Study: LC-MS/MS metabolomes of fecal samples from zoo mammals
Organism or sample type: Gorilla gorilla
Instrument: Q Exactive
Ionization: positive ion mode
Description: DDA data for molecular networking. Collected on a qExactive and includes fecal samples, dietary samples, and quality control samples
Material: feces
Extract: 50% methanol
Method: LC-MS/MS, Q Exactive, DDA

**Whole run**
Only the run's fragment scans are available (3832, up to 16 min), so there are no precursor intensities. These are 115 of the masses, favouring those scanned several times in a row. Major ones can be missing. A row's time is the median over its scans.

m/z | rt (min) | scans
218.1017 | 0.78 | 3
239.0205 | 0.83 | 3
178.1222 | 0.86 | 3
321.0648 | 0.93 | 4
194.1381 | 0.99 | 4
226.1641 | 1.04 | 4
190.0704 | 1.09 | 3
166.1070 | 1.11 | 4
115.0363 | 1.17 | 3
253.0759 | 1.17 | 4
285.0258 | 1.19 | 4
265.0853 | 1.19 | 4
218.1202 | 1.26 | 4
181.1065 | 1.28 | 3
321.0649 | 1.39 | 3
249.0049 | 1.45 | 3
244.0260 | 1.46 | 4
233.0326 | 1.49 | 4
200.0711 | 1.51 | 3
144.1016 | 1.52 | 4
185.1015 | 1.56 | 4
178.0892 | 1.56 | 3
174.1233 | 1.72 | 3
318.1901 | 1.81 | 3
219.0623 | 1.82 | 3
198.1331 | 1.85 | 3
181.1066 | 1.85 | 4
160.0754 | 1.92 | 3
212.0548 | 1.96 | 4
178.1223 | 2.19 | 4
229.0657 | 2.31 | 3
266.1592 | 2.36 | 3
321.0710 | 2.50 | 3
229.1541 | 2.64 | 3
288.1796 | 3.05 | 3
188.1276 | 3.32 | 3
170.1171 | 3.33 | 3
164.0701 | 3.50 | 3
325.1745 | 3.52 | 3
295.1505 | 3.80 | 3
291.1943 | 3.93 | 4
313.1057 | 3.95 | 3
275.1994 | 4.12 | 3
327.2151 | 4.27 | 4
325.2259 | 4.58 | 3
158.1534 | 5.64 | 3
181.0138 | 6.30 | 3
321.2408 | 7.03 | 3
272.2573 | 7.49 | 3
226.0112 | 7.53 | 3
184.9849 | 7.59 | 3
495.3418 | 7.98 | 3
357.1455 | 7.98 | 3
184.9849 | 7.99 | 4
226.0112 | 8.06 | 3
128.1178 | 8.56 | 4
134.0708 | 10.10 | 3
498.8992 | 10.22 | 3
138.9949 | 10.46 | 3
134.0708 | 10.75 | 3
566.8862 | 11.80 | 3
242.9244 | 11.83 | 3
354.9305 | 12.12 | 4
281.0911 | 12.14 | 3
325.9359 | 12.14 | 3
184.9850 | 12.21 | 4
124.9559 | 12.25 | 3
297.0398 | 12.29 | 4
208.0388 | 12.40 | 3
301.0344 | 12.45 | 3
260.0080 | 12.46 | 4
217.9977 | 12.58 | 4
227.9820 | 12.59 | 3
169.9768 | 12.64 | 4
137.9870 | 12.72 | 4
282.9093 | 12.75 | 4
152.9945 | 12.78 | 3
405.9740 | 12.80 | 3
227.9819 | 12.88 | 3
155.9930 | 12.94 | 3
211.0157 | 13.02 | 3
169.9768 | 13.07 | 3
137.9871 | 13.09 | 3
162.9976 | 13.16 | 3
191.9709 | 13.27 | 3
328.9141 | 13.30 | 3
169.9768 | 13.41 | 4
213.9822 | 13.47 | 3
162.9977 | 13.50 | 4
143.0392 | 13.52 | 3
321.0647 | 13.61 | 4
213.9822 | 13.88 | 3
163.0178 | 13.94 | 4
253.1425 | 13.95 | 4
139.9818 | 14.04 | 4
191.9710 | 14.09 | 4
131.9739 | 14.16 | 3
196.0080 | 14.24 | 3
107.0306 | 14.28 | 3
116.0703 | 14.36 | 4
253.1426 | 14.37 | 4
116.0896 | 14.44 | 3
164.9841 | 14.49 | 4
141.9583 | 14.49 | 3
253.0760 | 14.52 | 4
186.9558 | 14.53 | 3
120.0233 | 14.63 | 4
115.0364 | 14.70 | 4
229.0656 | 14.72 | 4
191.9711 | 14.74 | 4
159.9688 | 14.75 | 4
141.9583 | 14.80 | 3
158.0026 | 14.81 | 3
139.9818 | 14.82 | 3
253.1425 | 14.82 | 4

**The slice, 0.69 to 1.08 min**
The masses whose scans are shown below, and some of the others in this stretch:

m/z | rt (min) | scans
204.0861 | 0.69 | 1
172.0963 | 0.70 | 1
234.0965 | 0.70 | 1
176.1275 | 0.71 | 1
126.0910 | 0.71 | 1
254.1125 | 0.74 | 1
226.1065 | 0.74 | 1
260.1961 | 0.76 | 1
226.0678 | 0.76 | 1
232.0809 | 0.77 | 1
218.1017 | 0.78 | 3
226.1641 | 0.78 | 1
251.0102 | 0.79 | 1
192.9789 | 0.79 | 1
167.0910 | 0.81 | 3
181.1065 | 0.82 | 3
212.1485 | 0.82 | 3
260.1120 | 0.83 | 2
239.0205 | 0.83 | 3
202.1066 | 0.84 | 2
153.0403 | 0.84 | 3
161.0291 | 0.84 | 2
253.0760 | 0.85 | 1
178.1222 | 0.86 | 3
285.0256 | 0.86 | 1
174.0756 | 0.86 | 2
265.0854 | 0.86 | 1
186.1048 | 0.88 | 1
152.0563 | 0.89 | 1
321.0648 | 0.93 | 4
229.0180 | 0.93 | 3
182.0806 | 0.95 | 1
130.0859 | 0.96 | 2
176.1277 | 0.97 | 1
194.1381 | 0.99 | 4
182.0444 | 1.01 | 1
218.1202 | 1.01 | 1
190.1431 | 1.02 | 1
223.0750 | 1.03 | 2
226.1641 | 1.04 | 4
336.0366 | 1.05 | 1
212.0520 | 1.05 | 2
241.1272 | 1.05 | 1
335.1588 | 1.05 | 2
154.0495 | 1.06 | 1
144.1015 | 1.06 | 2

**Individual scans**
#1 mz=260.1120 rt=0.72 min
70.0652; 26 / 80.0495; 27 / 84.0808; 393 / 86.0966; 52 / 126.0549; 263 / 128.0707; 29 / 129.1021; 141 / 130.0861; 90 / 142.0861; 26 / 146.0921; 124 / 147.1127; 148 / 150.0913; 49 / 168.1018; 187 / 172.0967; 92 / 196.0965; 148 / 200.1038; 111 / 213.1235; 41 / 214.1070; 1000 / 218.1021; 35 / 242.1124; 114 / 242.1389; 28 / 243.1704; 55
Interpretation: C11H18NO6+; most likely C11H17NO6 as [M+H]+. No structure assigned. Estimated probability 0.97. Likely class: Carboxylic acids and derivatives.
Annotated peaks:
  m/z 84.0808 C5H10N+
  m/z 86.0966 C5H12N+
  m/z 126.0549 C6H8NO2+
  m/z 130.0861 C6H12NO2+
  m/z 150.0913 C9H12NO+
  m/z 168.1018 C9H14NO2+ loss of C2H4O4
  m/z 172.0967 C8H14NO3+ loss of C3H4O3
  m/z 196.0965 C10H14NO3+ loss of CH2O2 + H2O
  m/z 214.1070 C10H16NO4+ loss of CH2O2

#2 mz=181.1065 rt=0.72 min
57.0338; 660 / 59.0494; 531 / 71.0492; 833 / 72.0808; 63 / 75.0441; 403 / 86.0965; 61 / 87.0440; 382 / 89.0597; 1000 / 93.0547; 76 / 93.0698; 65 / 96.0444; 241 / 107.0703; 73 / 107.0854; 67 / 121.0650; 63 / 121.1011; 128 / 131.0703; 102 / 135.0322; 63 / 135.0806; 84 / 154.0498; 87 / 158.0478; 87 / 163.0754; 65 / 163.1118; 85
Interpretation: C7H17O5+; most likely C7H16O5 as [M+H]+. No structure assigned. Estimated probability 0.98.
Candidates for C7H16O5 [M+H]+, with the chance of each:
  3-(2-hydroxy-3-methoxypropoxy)propane-1,2-diol, COCC(O)COCC(O)CO 7%
  3-[(2S)-3-hydroxy-2-methoxypropoxy]propane-1,2-diol, COC(CO)COCC(O)CO 4%
  none of these 89%
Annotated peaks:
  m/z 57.0338 C3H5O+
  m/z 59.0494 C3H7O+
  m/z 71.0492 C4H7O+
  m/z 75.0441 C3H7O2+
  m/z 87.0440 C4H7O2+
  m/z 89.0597 C4H9O2+ loss of C3H8O3
  m/z 93.0547 C3H9O3+ loss of C4H8O2
  m/z 107.0703 C4H11O3+ loss of C3H6O2
  m/z 131.0703 C6H11O3+

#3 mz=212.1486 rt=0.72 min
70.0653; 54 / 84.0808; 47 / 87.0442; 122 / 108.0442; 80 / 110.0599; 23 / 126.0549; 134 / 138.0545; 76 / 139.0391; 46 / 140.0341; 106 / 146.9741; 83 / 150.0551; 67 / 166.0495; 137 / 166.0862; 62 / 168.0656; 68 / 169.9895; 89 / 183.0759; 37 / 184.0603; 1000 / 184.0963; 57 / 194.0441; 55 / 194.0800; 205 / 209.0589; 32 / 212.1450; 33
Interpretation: Small ions: 70.0653 C4H8N+. No confident formula. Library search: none.

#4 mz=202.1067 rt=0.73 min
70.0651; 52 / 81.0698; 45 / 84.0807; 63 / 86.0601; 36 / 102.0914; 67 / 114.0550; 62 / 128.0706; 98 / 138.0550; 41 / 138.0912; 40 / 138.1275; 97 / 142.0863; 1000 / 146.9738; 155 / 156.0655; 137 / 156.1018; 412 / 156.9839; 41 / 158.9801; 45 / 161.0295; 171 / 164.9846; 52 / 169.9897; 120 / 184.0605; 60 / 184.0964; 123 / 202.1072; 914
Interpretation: Ion formula C9H16NO4+; adduct and structure open. Estimated probability 1.00. Likely class: Carboxylic acids and derivatives.
Annotated peaks:
  m/z 70.0651 C4H8N+
  m/z 81.0698 C6H9+
  m/z 84.0807 C5H10N+
  m/z 102.0914 C5H12NO+
  m/z 114.0550 C5H8NO2+ loss of C4H8O2
  m/z 128.0706 C6H10NO2+ loss of C3H6O2
  m/z 138.0550 C7H8NO2+
  m/z 142.0863 C7H12NO2+ loss of C2H4O2
  m/z 156.0655 C7H10NO3+ loss of C2H6O
  m/z 156.1018 C8H14NO2+ loss of CH2O2
  m/z 184.0964 C9H14NO3+ loss of H2O
  m/z 202.1072 precursor

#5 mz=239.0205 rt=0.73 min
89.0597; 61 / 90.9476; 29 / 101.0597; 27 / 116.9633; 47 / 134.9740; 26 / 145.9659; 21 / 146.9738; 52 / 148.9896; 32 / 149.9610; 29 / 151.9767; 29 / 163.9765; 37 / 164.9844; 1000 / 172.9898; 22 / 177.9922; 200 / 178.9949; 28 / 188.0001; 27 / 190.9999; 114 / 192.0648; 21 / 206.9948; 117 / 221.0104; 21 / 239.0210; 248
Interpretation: Reads as iron adduct ion (FeC6H15O6+). Estimated probability 0.93.

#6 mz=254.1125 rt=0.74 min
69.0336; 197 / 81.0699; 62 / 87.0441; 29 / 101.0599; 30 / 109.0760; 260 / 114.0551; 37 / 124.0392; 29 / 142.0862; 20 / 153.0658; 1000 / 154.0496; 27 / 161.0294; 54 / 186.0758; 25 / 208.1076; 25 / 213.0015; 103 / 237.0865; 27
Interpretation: C11H16N3O4+; most likely C11H15N3O4 as [M+H]+. No structure assigned. Estimated probability 0.78. Likely class: Carboxylic acids and derivatives.
Annotated peaks:
  m/z 69.0336 C4H5O+
  m/z 81.0699 C6H9+
  m/z 109.0760 C6H9N2+
  m/z 153.0658 C7H9N2O2+

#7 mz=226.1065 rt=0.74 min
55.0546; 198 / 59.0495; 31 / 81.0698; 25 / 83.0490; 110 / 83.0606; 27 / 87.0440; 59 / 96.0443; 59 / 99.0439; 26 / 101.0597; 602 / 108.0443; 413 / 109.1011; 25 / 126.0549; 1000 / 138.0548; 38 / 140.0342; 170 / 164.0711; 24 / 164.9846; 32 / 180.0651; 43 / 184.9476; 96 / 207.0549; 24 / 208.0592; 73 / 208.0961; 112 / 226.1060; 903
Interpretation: C11H16NO4+; most likely C11H15NO4 as [M+H]+. No structure assigned. Estimated probability 0.84.
Annotated peaks:
  m/z 55.0546 C4H7+
  m/z 83.0490 C5H7O+
  m/z 87.0440 C4H7O2+
  m/z 96.0443 C5H6NO+
  m/z 101.0597 C5H9O2+
  m/z 108.0443 C6H6NO+
  m/z 126.0549 C6H8NO2+
  m/z 140.0342 C6H6NO3+ loss of C5H10O
  m/z 180.0651 C9H10NO3+ loss of C2H6O
  m/z 208.0961 C11H14NO3+ loss of H2O
  m/z 226.1060 precursor

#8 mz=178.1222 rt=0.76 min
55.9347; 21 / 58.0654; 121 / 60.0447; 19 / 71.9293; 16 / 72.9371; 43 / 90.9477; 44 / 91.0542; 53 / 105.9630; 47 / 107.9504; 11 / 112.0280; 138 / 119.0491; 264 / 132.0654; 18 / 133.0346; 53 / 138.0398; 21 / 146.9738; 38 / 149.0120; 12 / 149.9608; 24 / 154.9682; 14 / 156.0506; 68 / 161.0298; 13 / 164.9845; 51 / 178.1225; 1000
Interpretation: C11H16NO+; most likely C11H15NO as [M+H]+. No structure assigned.

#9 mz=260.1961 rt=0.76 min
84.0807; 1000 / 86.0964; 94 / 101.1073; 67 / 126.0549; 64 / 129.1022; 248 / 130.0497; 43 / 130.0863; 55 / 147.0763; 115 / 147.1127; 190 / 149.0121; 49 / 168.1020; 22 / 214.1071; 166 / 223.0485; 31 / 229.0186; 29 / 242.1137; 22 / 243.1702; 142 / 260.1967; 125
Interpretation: [M+H]+ of C12H25N3O3: H-Lys-Leu-OH, CC(C)CC(NC(=O)C(N)CCCCN)C(=O)O, or an isomer much like it. Estimated probability 0.92. Likely class: Carboxylic acids and derivatives.
Candidates for C12H25N3O3 [M+H]+, with the chance of each:
  H-Lys-Leu-OH, CC(C)CC(NC(=O)C(N)CCCCN)C(=O)O 28%
  Lysyl-Isoleucine, CCC(C)C(NC(=O)C(N)CCCCN)C(=O)O 4%
  none of these 68%
Annotated peaks:
  m/z 84.0807 C5H10N+
  m/z 86.0964 C5H12N+
  m/z 101.1073 C5H13N2+
  m/z 126.0549 C6H8NO2+
  m/z 129.1022 C6H13N2O+
  m/z 130.0497 C5H8NO3+
  m/z 130.0863 C6H12NO2+
  m/z 147.0763 C5H11N2O3+
  m/z 147.1127 C6H15N2O2+
  m/z 243.1702 C12H23N2O3+ loss of NH3
  m/z 260.1967 precursor

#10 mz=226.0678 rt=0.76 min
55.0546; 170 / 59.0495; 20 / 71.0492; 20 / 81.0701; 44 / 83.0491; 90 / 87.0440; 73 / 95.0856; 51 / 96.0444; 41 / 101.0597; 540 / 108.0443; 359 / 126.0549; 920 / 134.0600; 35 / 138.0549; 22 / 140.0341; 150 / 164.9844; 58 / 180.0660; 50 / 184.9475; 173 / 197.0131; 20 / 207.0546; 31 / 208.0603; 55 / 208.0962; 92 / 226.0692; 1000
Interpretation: Tentative composition C8H13NNaO5+. Another ion of the same compound would help confirm this. Estimated probability 0.88.
Annotated peaks:
  m/z 55.0546 C4H7+
  m/z 81.0701 C6H9+
  m/z 83.0491 C5H7O+
  m/z 87.0440 C4H7O2+
  m/z 95.0856 C7H11+
  m/z 96.0444 C5H6NO+
  m/z 101.0597 C5H9O2+
  m/z 108.0443 C6H6NO+
  m/z 126.0549 C6H8NO2+
  m/z 140.0341 C6H6NO3+
  m/z 226.0692 precursor

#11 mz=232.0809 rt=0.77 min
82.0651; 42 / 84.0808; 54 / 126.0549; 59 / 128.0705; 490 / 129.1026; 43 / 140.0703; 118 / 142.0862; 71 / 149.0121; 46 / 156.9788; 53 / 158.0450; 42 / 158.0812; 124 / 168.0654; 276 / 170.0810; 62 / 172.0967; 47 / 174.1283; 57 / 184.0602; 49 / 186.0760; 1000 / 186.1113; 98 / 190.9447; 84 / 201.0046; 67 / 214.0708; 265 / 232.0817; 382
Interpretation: C9H14NO6+; most likely C9H13NO6 as [M+H]+. No structure assigned. Estimated probability 0.86. Likely class: Carboxylic acids and derivatives.
Annotated peaks:
  m/z 82.0651 C5H8N+
  m/z 84.0808 C5H10N+
  m/z 126.0549 C6H8NO2+
  m/z 128.0705 C6H10NO2+
  m/z 140.0703 C7H10NO2+ loss of C2H4O4
  m/z 142.0862 C7H12NO2+ loss of C2H2O4
  m/z 158.0450 C6H8NO4+ loss of C3H6O2
  m/z 158.0812 C7H12NO3+ loss of C2H2O3
  m/z 168.0654 C8H10NO3+ loss of CH2O2 + H2O
  m/z 170.0810 C8H12NO3+ loss of CH2O3
  m/z 184.0602 C8H10NO4+ loss of CH4O2
  m/z 186.0760 C8H12NO4+ loss of CH2O2
  m/z 214.0708 C9H12NO5+ loss of H2O
  m/z 232.0817 precursor

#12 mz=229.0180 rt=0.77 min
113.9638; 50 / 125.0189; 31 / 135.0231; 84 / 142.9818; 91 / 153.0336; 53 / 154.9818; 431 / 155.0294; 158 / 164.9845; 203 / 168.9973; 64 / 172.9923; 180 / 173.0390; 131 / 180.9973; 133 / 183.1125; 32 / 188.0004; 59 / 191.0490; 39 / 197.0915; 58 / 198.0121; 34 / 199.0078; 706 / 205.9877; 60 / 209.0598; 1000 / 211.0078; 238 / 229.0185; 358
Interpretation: Losses from the precursor: H2O to 211.0078, CH2O to 199.0078. No confident formula. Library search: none.

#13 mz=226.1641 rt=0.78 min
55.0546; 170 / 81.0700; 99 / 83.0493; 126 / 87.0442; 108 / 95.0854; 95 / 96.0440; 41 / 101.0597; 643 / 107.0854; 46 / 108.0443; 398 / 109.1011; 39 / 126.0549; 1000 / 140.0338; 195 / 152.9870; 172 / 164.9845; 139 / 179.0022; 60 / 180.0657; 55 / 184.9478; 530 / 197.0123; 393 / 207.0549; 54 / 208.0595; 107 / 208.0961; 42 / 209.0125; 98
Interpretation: Small ions: 95.0854 C7H11+, 81.0700 C6H9+, 55.0546 C4H7+. No confident formula. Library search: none.

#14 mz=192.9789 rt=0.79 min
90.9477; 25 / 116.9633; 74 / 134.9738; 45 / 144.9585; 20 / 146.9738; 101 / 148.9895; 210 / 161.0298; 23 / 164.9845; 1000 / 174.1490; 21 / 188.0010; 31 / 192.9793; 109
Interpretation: Likely inorganic or metal-containing ion. Estimated probability 0.80.

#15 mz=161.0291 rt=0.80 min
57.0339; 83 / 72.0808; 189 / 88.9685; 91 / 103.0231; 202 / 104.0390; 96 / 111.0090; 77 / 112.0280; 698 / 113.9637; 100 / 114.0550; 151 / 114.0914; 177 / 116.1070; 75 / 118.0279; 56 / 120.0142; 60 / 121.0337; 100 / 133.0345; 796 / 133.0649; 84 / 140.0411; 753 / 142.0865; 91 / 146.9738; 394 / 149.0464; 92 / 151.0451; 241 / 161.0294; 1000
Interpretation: Reads as magnesium adduct ion (MgC5H8NO2Na+). Estimated probability 0.67.

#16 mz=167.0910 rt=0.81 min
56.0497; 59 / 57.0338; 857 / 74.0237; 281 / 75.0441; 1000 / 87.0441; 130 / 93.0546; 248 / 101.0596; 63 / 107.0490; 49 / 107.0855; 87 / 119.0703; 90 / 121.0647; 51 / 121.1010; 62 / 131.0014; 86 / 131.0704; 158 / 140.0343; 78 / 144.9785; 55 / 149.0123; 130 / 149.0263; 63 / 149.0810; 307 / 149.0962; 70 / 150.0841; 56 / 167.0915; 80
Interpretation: Likely Diglycerol, OCC(O)COCC(O)CO (C6H14O5, [M+H]+). Estimated probability 0.74. Likely class: Glycerolipids.
Candidates for C6H14O5 [M+H]+, with the chance of each:
  Diglycerol, OCC(O)COCC(O)CO 74%
  none of these 26%
Annotated peaks:
  m/z 57.0338 C3H5O+
  m/z 75.0441 C3H7O2+ loss of C3H8O3
  m/z 87.0441 C4H7O2+
  m/z 93.0546 C3H9O3+ loss of C3H6O2
  m/z 101.0596 C5H9O2+
  m/z 119.0703 C5H11O3+ loss of CH4O2
  m/z 131.0704 C6H11O3+ loss of 2 H2O
  m/z 149.0810 C6H13O4+ loss of H2O
  m/z 167.0915 precursor

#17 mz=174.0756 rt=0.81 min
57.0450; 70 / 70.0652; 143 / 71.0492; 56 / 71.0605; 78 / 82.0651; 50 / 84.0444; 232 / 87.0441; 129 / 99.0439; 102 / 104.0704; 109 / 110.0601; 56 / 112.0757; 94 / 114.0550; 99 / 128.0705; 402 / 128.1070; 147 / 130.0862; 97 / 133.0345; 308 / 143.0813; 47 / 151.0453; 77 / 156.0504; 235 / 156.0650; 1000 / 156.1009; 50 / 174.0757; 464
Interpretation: Ion formula C7H12NO4+; adduct and structure open. Estimated probability 1.00.
Annotated peaks:
  m/z 70.0652 C4H8N+
  m/z 71.0492 C4H7O+
  m/z 82.0651 C5H8N+ loss of C2H4O4
  m/z 84.0444 C4H6NO+ loss of C3H6O3
  m/z 87.0441 C4H7O2+ loss of C3H5NO2
  m/z 99.0439 C5H7O2+ loss of C2H5NO2
  m/z 104.0704 C4H10NO2+ loss of C3H2O2
  m/z 110.0601 C6H8NO+ loss of CH2O2 + H2O
  m/z 112.0757 C6H10NO+ loss of CH2O3
  m/z 114.0550 C5H8NO2+ loss of C2H4O2
  m/z 128.0705 C6H10NO2+ loss of CH2O2
  m/z 130.0862 C6H12NO2+ loss of CO2
  m/z 156.0650 C7H10NO3+ loss of H2O
  m/z 174.0757 precursor

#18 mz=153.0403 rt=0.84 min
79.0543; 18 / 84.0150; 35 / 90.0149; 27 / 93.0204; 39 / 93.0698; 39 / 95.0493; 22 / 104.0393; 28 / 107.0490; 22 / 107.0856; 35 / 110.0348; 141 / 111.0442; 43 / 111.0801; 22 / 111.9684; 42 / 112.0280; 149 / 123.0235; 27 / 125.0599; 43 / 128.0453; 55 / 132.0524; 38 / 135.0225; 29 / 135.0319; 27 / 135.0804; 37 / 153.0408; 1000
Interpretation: Tentative composition C5H5N4O2+.

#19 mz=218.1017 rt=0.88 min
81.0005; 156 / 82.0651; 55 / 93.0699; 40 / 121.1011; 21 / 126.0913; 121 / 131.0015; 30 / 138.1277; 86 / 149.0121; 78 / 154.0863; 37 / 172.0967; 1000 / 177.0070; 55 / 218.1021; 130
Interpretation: C9H16NO5+; most likely C9H15NO5 as [M+H]+. No structure assigned. Estimated probability 0.96. Likely class: Carboxylic acids and derivatives.
Annotated peaks:
  m/z 82.0651 C5H8N+
  m/z 93.0699 C7H9+
  m/z 126.0913 C7H12NO+ loss of C2H4O4
  m/z 172.0967 C8H14NO3+ loss of CH2O2
  m/z 218.1021 precursor

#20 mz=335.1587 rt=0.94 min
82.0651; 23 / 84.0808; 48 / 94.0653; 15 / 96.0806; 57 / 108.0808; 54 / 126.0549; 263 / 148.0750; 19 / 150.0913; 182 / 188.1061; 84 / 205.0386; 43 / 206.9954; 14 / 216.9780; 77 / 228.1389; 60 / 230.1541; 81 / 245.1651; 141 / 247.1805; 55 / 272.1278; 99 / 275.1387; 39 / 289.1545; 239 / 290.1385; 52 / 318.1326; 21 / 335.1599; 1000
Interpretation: C17H23N2O5+; most likely C17H22N2O5 as [M+H]+. No structure assigned. Estimated probability 0.82.
Annotated peaks:
  m/z 82.0651 C5H8N+
  m/z 84.0808 C5H10N+
  m/z 94.0653 C6H8N+
  m/z 96.0806 C6H10N+
  m/z 108.0808 C7H10N+
  m/z 126.0549 C6H8NO2+
  m/z 148.0750 C9H10NO+
  m/z 150.0913 C9H12NO+
  m/z 188.1061 C12H14NO+
  m/z 228.1389 C15H18NO+
  m/z 230.1541 C15H20NO+
  m/z 245.1651 C15H21N2O+ loss of C2H2O4
  m/z 247.1805 C15H23N2O+ loss of C2O4
  m/z 272.1278 C16H18NO3+ loss of CH5NO2
  m/z 275.1387 C15H19N2O3+ loss of C2H4O2
  m/z 289.1545 C16H21N2O3+ loss of CH2O2
  m/z 290.1385 C16H20NO4+ loss of CH3NO
  m/z 318.1326 C17H20NO5+ loss of NH3
  m/z 335.1599 precursor

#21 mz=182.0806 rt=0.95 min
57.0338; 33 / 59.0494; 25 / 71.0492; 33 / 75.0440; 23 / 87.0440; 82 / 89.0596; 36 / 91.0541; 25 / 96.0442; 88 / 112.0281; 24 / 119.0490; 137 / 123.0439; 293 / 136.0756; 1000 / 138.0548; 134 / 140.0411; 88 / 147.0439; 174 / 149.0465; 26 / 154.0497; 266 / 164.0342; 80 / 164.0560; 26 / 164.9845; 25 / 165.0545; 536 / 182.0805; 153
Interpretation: Level 3: C9H11NO3 | [M+H]+ | Tyrosine or isomer | NC(Cc1ccc(O)cc1)C(=O)O. (Organic acids and derivatives > Carboxylic acids and derivatives).
Annotated peaks:
  m/z 91.0541 C7H7+ loss of C2H5NO3
  m/z 119.0490 C8H7O+ loss of CH5NO2
  m/z 123.0439 C7H7O2+ loss of C2H5NO
  m/z 136.0756 C8H10NO+ loss of CH2O2
  m/z 147.0439 C9H7O2+ loss of H2O + NH3
  m/z 165.0545 C9H9O3+ loss of NH3
  m/z 182.0805 precursor

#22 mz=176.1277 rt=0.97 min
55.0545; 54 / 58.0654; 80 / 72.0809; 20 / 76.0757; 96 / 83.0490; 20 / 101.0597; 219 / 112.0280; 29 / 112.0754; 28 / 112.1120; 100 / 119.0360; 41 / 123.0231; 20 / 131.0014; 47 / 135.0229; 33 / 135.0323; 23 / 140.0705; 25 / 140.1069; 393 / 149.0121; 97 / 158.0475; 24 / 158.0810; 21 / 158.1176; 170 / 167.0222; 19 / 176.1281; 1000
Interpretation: C8H18NO3+; most likely C8H17NO3 as [M+H]+. No structure assigned. Estimated probability 0.96.
Candidates for C8H17NO3 [M+H]+, with the chance of each:
  5-(2-hydroxypropylamino)pentanoic acid, CC(O)CNCCCCC(=O)O 62%
  none of these 38%
Annotated peaks:
  m/z 55.0545 C4H7+
  m/z 58.0654 C3H8N+
  m/z 72.0809 C4H10N+
  m/z 76.0757 C3H10NO+
  m/z 83.0490 C5H7O+
  m/z 101.0597 C5H9O2+ loss of C3H9NO
  m/z 112.0754 C6H10NO+
  m/z 112.1120 C7H14N+ loss of CH2O2 + H2O
  m/z 140.1069 C8H14NO+ loss of 2 H2O
  m/z 158.1176 C8H16NO2+ loss of H2O
  m/z 176.1281 precursor

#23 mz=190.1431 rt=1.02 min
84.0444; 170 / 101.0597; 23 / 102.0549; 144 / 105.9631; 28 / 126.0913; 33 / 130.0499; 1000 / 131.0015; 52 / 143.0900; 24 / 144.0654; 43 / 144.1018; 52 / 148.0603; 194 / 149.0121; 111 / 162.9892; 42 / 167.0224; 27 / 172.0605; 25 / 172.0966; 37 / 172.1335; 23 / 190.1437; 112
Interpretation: Tentative composition C9H20NO3+. The call may need more than this one scan. Some main peaks are unassigned, so the spectrum may be mixed.

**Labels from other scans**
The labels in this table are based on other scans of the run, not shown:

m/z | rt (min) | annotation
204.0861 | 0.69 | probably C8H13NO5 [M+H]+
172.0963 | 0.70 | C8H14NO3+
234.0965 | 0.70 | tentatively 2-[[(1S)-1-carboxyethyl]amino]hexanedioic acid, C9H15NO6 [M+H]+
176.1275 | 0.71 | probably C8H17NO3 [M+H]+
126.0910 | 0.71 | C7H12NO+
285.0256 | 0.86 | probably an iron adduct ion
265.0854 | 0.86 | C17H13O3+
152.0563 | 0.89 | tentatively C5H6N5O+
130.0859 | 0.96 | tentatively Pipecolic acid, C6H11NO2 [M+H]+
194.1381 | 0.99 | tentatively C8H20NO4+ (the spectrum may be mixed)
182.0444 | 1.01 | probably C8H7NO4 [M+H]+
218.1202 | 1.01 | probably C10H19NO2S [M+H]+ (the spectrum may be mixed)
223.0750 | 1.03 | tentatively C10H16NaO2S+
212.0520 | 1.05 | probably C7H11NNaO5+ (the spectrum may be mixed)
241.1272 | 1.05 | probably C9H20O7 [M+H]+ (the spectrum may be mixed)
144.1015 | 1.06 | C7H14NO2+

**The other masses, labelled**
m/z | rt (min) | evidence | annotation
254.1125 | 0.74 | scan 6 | probably C11H15N3O4 [M+H]+
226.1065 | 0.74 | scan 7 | probably C11H15NO4 [M+H]+
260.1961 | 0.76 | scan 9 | H-Lys-Leu-OH or an isomer, C12H25N3O3 [M+H]+
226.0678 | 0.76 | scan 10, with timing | probably [M+Na]+ of the molecule that gives 204.0861 (C8H13NO5)
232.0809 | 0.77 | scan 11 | probably C9H13NO6 [M+H]+
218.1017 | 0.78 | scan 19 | probably C9H15NO5 [M+H]+
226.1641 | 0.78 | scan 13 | unassigned
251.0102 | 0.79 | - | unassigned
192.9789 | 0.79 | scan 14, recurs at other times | probably an inorganic or metal-containing ion (perhaps background, or a peak's tail)
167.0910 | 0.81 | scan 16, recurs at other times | likely Diglycerol, C6H14O5 [M+H]+ (perhaps background, or a peak's tail)
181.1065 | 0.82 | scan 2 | probably C7H16O5 [M+H]+
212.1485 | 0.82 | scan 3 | unassigned
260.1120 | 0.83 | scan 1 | probably C11H17NO6 [M+H]+
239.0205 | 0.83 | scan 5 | probably an iron adduct ion
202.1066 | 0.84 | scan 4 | C9H16NO4+
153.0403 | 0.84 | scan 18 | tentatively C5H5N4O2+
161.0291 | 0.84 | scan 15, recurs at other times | probably a magnesium adduct ion (perhaps background, or a peak's tail)
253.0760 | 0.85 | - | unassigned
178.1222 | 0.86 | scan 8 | probably C11H15NO [M+H]+
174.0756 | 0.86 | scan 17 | C7H12NO4+
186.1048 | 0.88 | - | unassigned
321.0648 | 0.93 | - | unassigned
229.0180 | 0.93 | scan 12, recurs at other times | unassigned (perhaps background, or a peak's tail)
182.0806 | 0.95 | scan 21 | tentatively Tyrosine or an isomer, C9H11NO3 [M+H]+
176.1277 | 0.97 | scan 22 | probably C8H17NO3 [M+H]+
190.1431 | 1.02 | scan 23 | tentatively C9H20NO3+ (the spectrum may be mixed)
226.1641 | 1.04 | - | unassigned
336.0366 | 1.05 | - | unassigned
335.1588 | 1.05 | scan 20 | probably C17H22N2O5 [M+H]+
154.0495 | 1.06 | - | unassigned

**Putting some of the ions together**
- At 0.69 min, 2 masses probably come from one molecule, C8H13NO5: 204.0861 [M+H]+ and 226.0678 [M+Na]+.